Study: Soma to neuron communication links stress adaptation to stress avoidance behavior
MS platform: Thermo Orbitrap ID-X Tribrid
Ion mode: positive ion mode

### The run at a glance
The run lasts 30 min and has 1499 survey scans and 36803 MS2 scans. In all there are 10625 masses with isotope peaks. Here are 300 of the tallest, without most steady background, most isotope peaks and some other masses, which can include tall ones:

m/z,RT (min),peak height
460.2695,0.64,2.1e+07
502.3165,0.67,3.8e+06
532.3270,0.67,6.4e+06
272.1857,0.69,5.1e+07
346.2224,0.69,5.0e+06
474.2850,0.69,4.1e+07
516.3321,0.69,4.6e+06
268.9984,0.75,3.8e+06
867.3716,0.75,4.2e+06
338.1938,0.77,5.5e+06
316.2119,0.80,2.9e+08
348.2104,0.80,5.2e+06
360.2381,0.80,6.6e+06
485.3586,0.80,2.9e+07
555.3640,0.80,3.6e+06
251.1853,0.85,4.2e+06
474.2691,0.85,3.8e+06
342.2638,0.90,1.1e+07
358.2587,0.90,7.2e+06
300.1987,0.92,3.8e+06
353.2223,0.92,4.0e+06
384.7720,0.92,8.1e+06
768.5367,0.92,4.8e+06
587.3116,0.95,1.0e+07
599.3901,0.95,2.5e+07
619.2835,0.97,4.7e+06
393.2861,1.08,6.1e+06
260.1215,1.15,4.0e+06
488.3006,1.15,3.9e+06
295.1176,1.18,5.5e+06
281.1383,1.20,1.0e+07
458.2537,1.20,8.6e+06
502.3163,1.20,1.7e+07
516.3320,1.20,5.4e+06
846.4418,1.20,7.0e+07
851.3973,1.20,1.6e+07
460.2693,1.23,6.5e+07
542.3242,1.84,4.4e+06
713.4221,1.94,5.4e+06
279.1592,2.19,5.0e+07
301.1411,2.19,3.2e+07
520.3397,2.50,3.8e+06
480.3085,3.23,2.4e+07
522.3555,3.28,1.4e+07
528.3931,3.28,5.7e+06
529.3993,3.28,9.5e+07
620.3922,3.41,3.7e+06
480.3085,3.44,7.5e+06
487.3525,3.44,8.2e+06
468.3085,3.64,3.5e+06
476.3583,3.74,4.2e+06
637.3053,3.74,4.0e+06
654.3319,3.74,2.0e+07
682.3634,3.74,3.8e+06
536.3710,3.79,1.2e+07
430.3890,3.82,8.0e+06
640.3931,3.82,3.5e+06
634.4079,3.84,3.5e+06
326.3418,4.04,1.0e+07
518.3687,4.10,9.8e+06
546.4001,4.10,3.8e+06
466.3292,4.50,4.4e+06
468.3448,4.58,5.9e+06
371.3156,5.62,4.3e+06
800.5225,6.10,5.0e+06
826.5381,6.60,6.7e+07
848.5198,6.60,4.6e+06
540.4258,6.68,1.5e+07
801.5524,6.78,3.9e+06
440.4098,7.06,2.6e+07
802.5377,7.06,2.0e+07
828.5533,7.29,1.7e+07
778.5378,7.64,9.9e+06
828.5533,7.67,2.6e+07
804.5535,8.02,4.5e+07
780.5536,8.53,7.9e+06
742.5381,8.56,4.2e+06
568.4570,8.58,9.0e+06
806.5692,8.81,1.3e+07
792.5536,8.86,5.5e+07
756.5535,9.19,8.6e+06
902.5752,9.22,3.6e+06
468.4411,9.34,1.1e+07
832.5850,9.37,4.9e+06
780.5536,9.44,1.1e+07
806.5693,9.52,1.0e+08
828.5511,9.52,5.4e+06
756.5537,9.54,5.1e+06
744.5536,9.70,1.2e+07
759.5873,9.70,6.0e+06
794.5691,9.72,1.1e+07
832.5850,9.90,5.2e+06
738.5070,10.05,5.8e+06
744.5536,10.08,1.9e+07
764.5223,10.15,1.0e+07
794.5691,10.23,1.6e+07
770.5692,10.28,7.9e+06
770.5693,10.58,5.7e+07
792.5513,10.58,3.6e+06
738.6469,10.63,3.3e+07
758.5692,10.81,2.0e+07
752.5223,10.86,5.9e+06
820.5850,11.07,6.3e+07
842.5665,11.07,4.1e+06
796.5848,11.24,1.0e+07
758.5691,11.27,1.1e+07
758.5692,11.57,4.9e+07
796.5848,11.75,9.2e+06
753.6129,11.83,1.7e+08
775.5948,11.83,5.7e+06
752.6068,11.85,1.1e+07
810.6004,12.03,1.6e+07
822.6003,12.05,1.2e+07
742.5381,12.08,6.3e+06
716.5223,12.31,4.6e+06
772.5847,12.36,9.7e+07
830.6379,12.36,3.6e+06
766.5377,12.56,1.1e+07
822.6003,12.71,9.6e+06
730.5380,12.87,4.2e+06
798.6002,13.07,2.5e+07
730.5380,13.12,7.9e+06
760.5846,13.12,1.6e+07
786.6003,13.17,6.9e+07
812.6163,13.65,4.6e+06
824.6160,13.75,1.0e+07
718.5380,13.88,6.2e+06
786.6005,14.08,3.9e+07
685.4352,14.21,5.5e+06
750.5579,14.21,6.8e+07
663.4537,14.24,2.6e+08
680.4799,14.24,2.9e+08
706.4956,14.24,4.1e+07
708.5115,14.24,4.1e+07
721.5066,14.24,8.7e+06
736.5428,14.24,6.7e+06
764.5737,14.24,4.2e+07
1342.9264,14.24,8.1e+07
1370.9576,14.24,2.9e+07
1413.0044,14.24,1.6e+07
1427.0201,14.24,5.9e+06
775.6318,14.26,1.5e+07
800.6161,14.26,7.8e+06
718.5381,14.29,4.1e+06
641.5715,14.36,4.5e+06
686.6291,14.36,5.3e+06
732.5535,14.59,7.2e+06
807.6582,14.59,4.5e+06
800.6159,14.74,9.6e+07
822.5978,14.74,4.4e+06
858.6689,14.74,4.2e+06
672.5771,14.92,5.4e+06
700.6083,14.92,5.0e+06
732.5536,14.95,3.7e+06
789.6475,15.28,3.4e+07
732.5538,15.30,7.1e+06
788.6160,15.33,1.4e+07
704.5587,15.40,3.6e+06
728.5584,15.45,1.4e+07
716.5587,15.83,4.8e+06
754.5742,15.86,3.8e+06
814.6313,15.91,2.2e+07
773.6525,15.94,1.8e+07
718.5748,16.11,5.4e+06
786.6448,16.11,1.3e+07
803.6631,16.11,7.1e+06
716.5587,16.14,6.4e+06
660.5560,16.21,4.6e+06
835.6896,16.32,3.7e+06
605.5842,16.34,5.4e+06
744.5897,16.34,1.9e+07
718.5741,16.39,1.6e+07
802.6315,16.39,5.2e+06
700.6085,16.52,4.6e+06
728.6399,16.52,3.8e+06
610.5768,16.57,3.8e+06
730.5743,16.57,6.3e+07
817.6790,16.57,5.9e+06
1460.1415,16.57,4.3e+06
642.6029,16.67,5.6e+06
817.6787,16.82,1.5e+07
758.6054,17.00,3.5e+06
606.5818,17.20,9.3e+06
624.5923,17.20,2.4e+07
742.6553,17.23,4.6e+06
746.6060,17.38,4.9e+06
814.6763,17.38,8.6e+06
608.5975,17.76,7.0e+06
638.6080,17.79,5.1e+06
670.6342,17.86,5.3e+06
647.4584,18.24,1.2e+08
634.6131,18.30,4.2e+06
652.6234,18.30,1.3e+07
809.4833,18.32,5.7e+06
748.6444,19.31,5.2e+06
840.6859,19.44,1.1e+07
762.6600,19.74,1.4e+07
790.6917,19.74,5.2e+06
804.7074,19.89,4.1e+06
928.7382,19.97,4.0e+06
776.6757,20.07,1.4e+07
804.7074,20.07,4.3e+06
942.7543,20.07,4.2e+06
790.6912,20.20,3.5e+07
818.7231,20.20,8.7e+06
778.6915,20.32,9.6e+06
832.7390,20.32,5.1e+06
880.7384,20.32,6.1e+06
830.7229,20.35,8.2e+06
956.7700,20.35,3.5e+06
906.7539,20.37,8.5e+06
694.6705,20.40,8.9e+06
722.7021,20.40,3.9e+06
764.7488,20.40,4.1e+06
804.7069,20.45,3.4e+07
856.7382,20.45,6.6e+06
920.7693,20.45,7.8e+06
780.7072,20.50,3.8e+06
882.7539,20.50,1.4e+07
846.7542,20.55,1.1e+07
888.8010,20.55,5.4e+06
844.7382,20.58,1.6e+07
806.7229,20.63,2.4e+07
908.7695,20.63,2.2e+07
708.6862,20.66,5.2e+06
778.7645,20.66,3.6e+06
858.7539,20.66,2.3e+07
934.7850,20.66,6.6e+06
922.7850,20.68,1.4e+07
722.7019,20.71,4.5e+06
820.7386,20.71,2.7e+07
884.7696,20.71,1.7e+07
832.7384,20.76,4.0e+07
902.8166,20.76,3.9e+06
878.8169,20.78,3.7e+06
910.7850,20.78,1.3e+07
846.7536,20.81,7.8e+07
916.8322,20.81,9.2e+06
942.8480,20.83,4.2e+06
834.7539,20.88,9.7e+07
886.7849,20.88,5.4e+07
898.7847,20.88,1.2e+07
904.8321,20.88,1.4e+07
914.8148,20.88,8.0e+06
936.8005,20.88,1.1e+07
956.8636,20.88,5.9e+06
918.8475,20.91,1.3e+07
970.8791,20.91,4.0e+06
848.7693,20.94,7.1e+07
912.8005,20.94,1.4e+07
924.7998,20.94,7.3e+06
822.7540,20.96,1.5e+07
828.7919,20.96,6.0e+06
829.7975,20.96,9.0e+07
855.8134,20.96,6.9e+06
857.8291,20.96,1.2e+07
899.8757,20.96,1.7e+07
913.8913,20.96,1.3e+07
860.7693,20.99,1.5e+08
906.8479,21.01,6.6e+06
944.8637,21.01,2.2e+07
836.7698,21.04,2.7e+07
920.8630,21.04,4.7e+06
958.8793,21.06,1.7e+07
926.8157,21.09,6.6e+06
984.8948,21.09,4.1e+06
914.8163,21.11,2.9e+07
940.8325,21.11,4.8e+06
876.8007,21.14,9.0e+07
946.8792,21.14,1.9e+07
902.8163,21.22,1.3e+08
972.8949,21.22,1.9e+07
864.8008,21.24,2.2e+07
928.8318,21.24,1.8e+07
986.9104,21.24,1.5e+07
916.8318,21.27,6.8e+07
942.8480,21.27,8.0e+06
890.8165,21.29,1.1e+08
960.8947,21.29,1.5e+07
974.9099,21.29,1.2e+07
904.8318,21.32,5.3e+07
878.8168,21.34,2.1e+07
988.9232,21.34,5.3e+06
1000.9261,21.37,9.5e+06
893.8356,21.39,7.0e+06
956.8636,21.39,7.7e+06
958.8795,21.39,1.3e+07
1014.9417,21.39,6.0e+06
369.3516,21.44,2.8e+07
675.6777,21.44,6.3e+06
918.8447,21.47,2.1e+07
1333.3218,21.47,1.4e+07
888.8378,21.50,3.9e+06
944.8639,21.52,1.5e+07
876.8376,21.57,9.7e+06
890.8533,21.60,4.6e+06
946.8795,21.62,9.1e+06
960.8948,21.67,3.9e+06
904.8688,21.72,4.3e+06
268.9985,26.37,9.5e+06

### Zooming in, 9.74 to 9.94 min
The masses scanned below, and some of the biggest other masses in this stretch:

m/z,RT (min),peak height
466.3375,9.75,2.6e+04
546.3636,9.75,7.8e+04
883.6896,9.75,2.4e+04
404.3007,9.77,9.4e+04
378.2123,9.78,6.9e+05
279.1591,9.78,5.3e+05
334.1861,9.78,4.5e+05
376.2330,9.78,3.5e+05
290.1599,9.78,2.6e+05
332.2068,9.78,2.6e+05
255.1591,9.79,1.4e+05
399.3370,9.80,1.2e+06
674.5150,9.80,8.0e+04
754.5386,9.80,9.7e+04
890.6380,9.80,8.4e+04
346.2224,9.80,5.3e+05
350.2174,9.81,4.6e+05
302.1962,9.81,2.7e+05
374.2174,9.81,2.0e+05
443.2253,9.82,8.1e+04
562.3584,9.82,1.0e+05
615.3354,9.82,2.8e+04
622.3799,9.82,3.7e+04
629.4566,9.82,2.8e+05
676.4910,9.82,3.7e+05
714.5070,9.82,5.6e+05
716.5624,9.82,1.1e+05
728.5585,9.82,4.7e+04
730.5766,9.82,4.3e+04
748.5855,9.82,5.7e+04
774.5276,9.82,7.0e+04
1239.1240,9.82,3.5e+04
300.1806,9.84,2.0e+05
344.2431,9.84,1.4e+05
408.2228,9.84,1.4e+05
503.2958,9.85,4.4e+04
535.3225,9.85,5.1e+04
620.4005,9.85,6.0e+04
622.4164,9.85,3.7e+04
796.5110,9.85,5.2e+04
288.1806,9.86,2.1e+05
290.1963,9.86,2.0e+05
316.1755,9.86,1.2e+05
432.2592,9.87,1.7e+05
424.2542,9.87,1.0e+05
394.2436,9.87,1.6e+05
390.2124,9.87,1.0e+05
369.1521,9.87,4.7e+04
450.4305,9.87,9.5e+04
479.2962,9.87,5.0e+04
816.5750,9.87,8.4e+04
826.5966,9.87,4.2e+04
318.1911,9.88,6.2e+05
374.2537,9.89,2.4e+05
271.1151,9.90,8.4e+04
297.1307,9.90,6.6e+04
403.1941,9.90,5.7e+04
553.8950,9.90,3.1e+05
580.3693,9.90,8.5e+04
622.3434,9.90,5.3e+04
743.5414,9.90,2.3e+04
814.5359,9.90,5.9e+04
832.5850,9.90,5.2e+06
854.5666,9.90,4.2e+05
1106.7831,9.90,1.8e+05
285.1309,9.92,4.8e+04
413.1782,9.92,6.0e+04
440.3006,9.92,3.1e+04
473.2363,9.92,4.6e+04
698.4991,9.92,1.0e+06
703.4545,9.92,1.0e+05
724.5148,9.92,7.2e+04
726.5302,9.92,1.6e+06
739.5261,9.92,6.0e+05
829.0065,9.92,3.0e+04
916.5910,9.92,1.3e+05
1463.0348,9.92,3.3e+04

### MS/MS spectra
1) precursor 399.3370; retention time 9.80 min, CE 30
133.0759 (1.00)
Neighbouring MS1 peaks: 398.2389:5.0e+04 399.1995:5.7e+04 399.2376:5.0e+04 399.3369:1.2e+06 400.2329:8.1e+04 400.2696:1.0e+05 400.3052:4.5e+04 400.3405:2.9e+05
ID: The ion is C26H43N2O+. (p = 0.97).
Fragment ions: 133.0759: C8H9N2+

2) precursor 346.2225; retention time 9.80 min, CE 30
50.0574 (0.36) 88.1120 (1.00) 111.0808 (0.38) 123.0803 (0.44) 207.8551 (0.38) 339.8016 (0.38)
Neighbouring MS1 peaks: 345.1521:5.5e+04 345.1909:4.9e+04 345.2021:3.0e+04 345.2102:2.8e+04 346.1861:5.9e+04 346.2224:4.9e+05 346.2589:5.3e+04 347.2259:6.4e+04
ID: Ion formula probably C17H32NO6+. This scan alone may not settle the call. (p = 0.85).
Fragment ions: 88.1120: C5H14N+ | 111.0808: C7H11O+ | 123.0803: C8H11O+

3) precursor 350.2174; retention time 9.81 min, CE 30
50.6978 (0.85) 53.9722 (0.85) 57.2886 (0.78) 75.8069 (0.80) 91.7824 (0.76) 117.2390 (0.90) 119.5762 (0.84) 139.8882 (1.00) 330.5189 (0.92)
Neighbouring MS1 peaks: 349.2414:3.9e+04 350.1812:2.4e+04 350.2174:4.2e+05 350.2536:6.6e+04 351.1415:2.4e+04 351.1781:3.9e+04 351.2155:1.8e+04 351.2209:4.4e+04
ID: Ion formula probably C16H32NO7+. This ion alone may not settle the call. Some main peaks are unassigned, so the spectrum may be mixed.

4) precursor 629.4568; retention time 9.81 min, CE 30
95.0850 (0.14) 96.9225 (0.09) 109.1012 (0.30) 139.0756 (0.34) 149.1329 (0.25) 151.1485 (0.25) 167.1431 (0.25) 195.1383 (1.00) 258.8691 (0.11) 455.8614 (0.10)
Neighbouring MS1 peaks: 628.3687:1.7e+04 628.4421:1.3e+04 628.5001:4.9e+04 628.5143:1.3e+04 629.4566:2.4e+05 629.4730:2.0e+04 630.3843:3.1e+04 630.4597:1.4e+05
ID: Ion formula probably C42H61O4+. This scan alone may not settle the call. (p = 0.83).
Fragment ions: 95.0850: C7H11+ | 109.1012: C8H13+ | 139.0756: C8H11O2+ | 149.1329: C11H17+ | 151.1485: C11H19+ | 167.1431: C11H19O+ | 195.1383: C12H19O2+

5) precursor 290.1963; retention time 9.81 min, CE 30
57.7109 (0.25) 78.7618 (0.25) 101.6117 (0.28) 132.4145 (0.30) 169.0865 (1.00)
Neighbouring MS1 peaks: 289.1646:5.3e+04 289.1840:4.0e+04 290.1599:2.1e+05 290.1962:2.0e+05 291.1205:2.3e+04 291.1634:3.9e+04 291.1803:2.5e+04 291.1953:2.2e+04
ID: Ion formula probably C14H28NO5+. This scan alone may not settle the call. Some main peaks are unassigned, so the spectrum may be mixed. The spectrum may be mixed.

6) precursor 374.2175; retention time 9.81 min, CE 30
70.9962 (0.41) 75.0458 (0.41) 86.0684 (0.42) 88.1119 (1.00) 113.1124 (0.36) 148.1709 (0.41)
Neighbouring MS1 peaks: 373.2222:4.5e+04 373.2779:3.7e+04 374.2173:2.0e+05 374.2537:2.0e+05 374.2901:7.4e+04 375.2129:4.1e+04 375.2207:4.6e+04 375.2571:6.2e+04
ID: Ion formula probably C18H32NO7+. This scan alone may not settle the call. Some main peaks are unassigned, so the spectrum may be mixed. The spectrum may be mixed.

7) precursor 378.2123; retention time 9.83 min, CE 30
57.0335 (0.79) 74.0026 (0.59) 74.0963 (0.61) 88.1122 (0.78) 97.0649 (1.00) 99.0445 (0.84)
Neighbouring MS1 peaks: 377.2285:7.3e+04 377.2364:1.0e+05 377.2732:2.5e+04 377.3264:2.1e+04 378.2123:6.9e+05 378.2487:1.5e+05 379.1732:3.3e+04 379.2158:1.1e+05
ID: The ion is C17H32NO8+. This scan alone may not settle the call. (p = 0.96).
Fragment ions: 57.0335: C3H5O+ | 97.0649: C6H9O+ | 99.0445: C5H7O2+

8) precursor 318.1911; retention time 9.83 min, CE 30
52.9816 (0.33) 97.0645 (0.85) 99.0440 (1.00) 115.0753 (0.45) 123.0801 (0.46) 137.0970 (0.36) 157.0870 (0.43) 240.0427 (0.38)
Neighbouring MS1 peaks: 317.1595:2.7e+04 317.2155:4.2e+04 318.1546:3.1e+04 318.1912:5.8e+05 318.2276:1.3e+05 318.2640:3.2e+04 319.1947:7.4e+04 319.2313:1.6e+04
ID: Ion formula probably C15H28NO6+. (p = 0.87).
Fragment ions: 97.0645: C6H9O+ | 99.0440: C5H7O2+ | 115.0753: C6H11O2+ | 123.0801: C8H11O+

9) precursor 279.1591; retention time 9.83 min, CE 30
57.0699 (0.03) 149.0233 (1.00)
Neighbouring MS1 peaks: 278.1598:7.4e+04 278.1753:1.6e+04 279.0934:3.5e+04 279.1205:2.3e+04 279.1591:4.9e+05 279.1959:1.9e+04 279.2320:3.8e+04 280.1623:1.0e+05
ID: Ion C16H23O4+, likely [M+H]+ of C16H22O4; structure open. This scan alone may not settle the call. (p = 0.80).
Fragment ions: 149.0233: C8H5O3+
Ranked candidates for C16H22O4 [M+H]+: 0.29 Dibutyl phthalate, CCCCOC(=O)c1ccccc1C(=O)OCCCC | 0.18 Diisobutyl phthalate, CC(C)COC(=O)c1ccccc1C(=O)OCC(C)C | 0.04 Octyl hydrogen phthalate, CCCCCCCCOC(=O)c1ccccc1C(=O)O | 0.03 2-(2-methylheptoxycarbonyl)benzoic acid, CCCCCC(C)COC(=O)c1ccccc1C(=O)O | 0.46 other

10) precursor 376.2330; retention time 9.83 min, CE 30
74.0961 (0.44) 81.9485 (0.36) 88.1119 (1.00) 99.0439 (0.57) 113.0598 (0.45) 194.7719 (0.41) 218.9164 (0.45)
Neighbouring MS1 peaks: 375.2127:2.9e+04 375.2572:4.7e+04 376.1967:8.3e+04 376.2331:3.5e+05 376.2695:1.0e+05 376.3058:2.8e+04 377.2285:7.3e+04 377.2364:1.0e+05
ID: Ion formula probably C18H34NO7+. This scan alone may not settle the call. (p = 0.72).
Fragment ions: 74.0961: C4H12N+ | 88.1119: C5H14N+ | 99.0439: C5H7O2+ | 113.0598: C6H9O2+

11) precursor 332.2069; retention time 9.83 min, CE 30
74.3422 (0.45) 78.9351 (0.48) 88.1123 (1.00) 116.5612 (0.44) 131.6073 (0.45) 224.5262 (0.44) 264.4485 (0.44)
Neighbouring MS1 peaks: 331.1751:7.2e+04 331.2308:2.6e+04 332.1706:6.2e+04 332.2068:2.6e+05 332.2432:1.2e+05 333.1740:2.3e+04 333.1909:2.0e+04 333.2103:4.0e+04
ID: The ion is C16H30NO6+. This scan alone may not settle the call. Some main peaks are unassigned, so the spectrum may be mixed.

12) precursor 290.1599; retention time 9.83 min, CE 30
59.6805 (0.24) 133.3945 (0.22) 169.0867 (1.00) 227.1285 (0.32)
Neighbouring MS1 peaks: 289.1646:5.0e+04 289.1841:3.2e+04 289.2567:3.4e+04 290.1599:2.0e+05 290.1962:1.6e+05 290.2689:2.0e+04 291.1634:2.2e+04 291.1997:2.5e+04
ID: The ion is C13H24NO6+. This scan alone may not settle the call. The spectrum may be mixed.

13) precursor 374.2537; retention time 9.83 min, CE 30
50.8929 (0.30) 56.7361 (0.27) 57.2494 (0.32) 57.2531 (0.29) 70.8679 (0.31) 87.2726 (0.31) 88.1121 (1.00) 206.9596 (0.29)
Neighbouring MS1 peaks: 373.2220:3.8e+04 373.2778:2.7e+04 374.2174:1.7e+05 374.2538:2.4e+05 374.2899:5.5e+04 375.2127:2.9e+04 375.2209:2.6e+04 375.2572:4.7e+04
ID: Ion formula probably C19H36NO6+. This scan alone may not settle the call. Some main peaks are unassigned, so the spectrum may be mixed. The spectrum may be mixed.

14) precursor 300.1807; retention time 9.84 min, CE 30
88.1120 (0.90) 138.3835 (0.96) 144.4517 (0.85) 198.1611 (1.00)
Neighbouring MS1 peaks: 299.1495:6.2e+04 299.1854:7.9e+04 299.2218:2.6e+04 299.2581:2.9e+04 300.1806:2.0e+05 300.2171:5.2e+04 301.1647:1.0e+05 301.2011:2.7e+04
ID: Ion formula probably C15H26NO5+. This scan alone may not settle the call. (p = 0.77).
Fragment ions: 88.1120: C5H14N+

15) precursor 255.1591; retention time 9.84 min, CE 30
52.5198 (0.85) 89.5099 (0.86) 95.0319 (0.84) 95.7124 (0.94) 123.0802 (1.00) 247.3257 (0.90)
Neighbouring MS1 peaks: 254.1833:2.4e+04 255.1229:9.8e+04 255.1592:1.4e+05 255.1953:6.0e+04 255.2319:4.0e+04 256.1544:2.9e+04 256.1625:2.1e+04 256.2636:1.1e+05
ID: Ion formula probably C14H23O4+. This scan alone may not settle the call. Some main peaks are unassigned, so the spectrum may be mixed. The spectrum may be mixed.

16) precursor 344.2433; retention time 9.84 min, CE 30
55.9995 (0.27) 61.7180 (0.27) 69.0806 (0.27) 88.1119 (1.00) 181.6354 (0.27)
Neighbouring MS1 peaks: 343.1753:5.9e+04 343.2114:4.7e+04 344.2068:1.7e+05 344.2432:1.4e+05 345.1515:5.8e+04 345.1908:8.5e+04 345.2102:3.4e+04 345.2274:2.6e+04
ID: Ion formula probably C18H34NO5+. Some main peaks are unassigned, so the spectrum may be mixed. The spectrum may be mixed.

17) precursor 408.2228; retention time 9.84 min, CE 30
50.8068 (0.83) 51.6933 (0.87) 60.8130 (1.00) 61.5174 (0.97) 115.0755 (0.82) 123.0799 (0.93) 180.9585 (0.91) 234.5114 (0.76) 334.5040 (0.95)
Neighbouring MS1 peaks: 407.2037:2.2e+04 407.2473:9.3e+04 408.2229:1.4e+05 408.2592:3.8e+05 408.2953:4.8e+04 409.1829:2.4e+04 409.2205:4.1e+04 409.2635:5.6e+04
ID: Ion formula probably C18H34NO9+. This ion alone may not settle the call. Some main peaks are unassigned, so the spectrum may be mixed. The spectrum may be mixed.

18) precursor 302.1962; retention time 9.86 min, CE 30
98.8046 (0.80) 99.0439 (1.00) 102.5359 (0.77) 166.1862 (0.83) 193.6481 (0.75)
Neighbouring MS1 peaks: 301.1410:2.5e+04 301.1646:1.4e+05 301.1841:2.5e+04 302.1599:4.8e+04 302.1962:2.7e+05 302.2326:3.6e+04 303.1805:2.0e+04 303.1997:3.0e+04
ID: Ion formula probably C15H28NO5+. This scan alone may not settle the call. Some main peaks are unassigned, so the spectrum may be mixed.

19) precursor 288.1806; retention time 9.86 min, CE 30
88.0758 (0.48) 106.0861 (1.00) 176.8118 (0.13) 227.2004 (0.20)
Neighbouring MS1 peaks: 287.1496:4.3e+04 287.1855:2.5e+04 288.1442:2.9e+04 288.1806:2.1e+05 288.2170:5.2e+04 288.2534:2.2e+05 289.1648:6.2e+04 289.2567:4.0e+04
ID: The ion is C14H26NO5+. This scan alone may not settle the call. (p = 0.96) The spectrum may be mixed.
Fragment ions: 88.0758: C4H10NO+ | 106.0861: C4H12NO2+

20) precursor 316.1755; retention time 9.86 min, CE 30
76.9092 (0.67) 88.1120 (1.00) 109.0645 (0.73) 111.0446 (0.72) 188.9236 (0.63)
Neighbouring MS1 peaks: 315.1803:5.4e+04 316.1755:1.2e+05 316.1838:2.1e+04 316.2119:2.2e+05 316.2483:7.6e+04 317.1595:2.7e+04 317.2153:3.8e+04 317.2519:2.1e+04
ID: Ion formula probably C15H26NO6+. (p = 0.54) The spectrum may be mixed.
Fragment ions: 88.1120: C5H14N+ | 109.0645: C7H9O+ | 111.0446: C6H7O2+

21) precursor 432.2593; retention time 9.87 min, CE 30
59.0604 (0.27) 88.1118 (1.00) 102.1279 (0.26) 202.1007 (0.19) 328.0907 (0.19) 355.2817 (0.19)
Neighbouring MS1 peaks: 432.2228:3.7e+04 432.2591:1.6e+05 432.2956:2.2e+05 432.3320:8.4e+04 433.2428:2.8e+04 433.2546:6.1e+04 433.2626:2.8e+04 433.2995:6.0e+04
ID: By mass alone: 102.1279 C6H16N+, 88.1118 C5H14N+, 59.0604 C2H7N2+. The spectrum may be mixed.

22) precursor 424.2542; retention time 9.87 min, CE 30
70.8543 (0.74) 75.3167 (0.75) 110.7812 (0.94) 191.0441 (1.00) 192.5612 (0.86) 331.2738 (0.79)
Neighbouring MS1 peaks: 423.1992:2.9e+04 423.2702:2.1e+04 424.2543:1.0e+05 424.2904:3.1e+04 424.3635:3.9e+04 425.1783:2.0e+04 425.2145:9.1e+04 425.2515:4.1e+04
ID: Ion formula probably C19H38NO9+. This ion alone may not settle the call. Some main peaks are unassigned, so the spectrum may be mixed.

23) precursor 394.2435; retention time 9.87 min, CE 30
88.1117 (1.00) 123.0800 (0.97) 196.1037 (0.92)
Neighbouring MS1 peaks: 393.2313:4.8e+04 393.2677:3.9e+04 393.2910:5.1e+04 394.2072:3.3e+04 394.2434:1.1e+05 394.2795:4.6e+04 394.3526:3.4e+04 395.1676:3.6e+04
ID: Ion formula probably C18H36NO8+. This ion alone may not settle the call. (p = 0.62) The spectrum may be mixed.
Fragment ions: 88.1117: C5H14N+ | 123.0800: C8H11O+

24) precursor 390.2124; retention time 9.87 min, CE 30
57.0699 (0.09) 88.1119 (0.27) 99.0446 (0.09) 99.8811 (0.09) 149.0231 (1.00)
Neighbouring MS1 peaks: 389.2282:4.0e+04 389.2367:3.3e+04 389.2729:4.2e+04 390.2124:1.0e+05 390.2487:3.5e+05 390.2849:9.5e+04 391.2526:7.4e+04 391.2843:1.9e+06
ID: Ion formula probably C18H32NO8+. This scan alone may not settle the call. (p = 0.71) The spectrum may be mixed.
Fragment ions: 57.0699: C4H9+ | 88.1119: C5H14N+ | 99.0446: C5H7O2+ | 149.0231: C8H5O3+

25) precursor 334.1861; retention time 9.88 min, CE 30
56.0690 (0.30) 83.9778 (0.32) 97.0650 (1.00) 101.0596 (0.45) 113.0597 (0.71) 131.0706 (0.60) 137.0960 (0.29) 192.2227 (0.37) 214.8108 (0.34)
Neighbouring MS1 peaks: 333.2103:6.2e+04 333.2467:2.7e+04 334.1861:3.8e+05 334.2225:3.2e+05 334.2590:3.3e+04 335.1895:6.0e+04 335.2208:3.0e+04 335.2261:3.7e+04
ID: Ion C15H28NO7+, likely [M+NH4]+ of C15H24O7; structure open. This scan alone may not settle the call. (p = 0.75).
Fragment ions: 97.0650: C6H9O+ | 101.0596: C5H9O2+ | 113.0597: C6H9O2+ | 131.0706: C6H11O3+ | 137.0960: C9H13O+

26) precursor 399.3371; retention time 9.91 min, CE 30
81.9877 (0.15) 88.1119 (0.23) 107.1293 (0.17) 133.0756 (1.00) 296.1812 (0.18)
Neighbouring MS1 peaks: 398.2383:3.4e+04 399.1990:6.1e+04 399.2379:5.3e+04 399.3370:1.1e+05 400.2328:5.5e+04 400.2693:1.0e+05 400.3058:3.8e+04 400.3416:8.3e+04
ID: By mass alone: 133.0756 C8H9N2+, 88.1119 C5H14N+. The spectrum may be mixed.

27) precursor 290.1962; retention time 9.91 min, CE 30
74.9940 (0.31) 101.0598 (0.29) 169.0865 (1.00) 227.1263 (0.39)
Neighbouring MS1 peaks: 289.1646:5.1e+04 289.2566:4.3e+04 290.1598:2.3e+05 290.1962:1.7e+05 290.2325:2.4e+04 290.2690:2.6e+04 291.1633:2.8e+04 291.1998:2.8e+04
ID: Ion formula probably C14H28NO5+. This scan alone may not settle the call. Some main peaks are unassigned, so the spectrum may be mixed. The spectrum may be mixed.

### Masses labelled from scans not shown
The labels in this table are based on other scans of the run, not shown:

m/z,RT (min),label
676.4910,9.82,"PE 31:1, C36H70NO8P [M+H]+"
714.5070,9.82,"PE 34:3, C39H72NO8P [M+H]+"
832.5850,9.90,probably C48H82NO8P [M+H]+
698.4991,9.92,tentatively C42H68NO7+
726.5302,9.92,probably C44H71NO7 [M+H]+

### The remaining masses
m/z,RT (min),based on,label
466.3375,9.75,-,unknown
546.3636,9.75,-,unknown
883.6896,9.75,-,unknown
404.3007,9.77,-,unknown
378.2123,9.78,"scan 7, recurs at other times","probably C17H32NO8+ (perhaps background, or a peak's tail)"
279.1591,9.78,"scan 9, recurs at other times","probably C16H22O4 [M+H]+ (perhaps background, or a peak's tail)"
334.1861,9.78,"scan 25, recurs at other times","probably C15H24O7 [M+NH4]+ (perhaps background, or a peak's tail)"
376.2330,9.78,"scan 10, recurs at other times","tentatively C18H34NO7+ (perhaps background, or a peak's tail)"
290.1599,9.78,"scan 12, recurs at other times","probably C13H24NO6+ (the spectrum may be mixed) (perhaps background, or a peak's tail)"
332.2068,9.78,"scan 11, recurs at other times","probably C16H30NO6+ (the spectrum may be mixed) (perhaps background, or a peak's tail)"
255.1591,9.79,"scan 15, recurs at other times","tentatively C14H23O4+ (the spectrum may be mixed) (perhaps background, or a peak's tail)"
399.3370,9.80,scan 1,C26H43N2O+
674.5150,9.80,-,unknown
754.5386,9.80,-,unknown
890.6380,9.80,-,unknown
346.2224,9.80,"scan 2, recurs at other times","tentatively C17H32NO6+ (perhaps background, or a peak's tail)"
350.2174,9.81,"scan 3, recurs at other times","tentatively C16H32NO7+ (the spectrum may be mixed) (perhaps background, or a peak's tail)"
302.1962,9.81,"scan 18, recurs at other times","tentatively C15H28NO5+ (the spectrum may be mixed) (perhaps background, or a peak's tail)"
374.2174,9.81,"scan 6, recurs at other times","tentatively C18H32NO7+ (the spectrum may be mixed) (perhaps background, or a peak's tail)"
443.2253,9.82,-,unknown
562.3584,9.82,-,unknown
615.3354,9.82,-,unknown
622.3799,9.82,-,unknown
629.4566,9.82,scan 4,tentatively C42H61O4+
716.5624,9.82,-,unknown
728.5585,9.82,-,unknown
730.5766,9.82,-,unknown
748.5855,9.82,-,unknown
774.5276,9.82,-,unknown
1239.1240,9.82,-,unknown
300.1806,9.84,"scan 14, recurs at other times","tentatively C15H26NO5+ (perhaps background, or a peak's tail)"
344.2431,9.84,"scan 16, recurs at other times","tentatively C18H34NO5+ (the spectrum may be mixed) (perhaps background, or a peak's tail)"
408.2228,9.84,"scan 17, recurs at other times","tentatively C18H34NO9+ (the spectrum may be mixed) (perhaps background, or a peak's tail)"
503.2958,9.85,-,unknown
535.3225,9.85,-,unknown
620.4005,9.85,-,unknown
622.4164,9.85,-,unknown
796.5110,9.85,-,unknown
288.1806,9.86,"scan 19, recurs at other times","probably C14H26NO5+ (the spectrum may be mixed) (perhaps background, or a peak's tail)"
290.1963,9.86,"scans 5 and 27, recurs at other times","tentatively C14H28NO5+ (the spectrum may be mixed) (perhaps background, or a peak's tail)"
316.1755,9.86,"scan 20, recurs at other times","tentatively C15H26NO6+ (the spectrum may be mixed) (perhaps background, or a peak's tail)"
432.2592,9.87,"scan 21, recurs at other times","unknown (perhaps background, or a peak's tail)"
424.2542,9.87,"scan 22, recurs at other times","tentatively C19H38NO9+ (the spectrum may be mixed) (perhaps background, or a peak's tail)"
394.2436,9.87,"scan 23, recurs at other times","tentatively C18H36NO8+ (the spectrum may be mixed) (perhaps background, or a peak's tail)"
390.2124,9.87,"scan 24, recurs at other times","tentatively C18H32NO8+ (the spectrum may be mixed) (perhaps background, or a peak's tail)"
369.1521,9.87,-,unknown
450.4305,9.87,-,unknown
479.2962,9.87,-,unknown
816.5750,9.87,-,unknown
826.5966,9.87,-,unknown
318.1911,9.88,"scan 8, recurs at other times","tentatively C15H28NO6+ (perhaps background, or a peak's tail)"
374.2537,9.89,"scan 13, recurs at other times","tentatively C19H36NO6+ (the spectrum may be mixed) (perhaps background, or a peak's tail)"
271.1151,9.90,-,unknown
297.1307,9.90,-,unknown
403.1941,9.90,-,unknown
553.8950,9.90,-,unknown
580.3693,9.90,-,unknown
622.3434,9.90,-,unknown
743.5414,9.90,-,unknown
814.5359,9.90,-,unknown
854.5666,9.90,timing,probably [M+Na]+ of the molecule that gives 832.5850 (C48H82NO8P)
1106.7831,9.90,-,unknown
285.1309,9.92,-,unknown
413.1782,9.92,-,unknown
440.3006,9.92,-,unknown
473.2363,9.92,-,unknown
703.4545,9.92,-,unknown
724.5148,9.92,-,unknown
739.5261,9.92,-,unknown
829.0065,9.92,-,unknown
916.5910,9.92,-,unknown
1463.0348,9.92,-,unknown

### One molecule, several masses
- At 9.90 min, 2 masses probably come from one molecule, C48H82NO8P: 832.5850 [M+H]+ and 854.5666 [M+Na]+.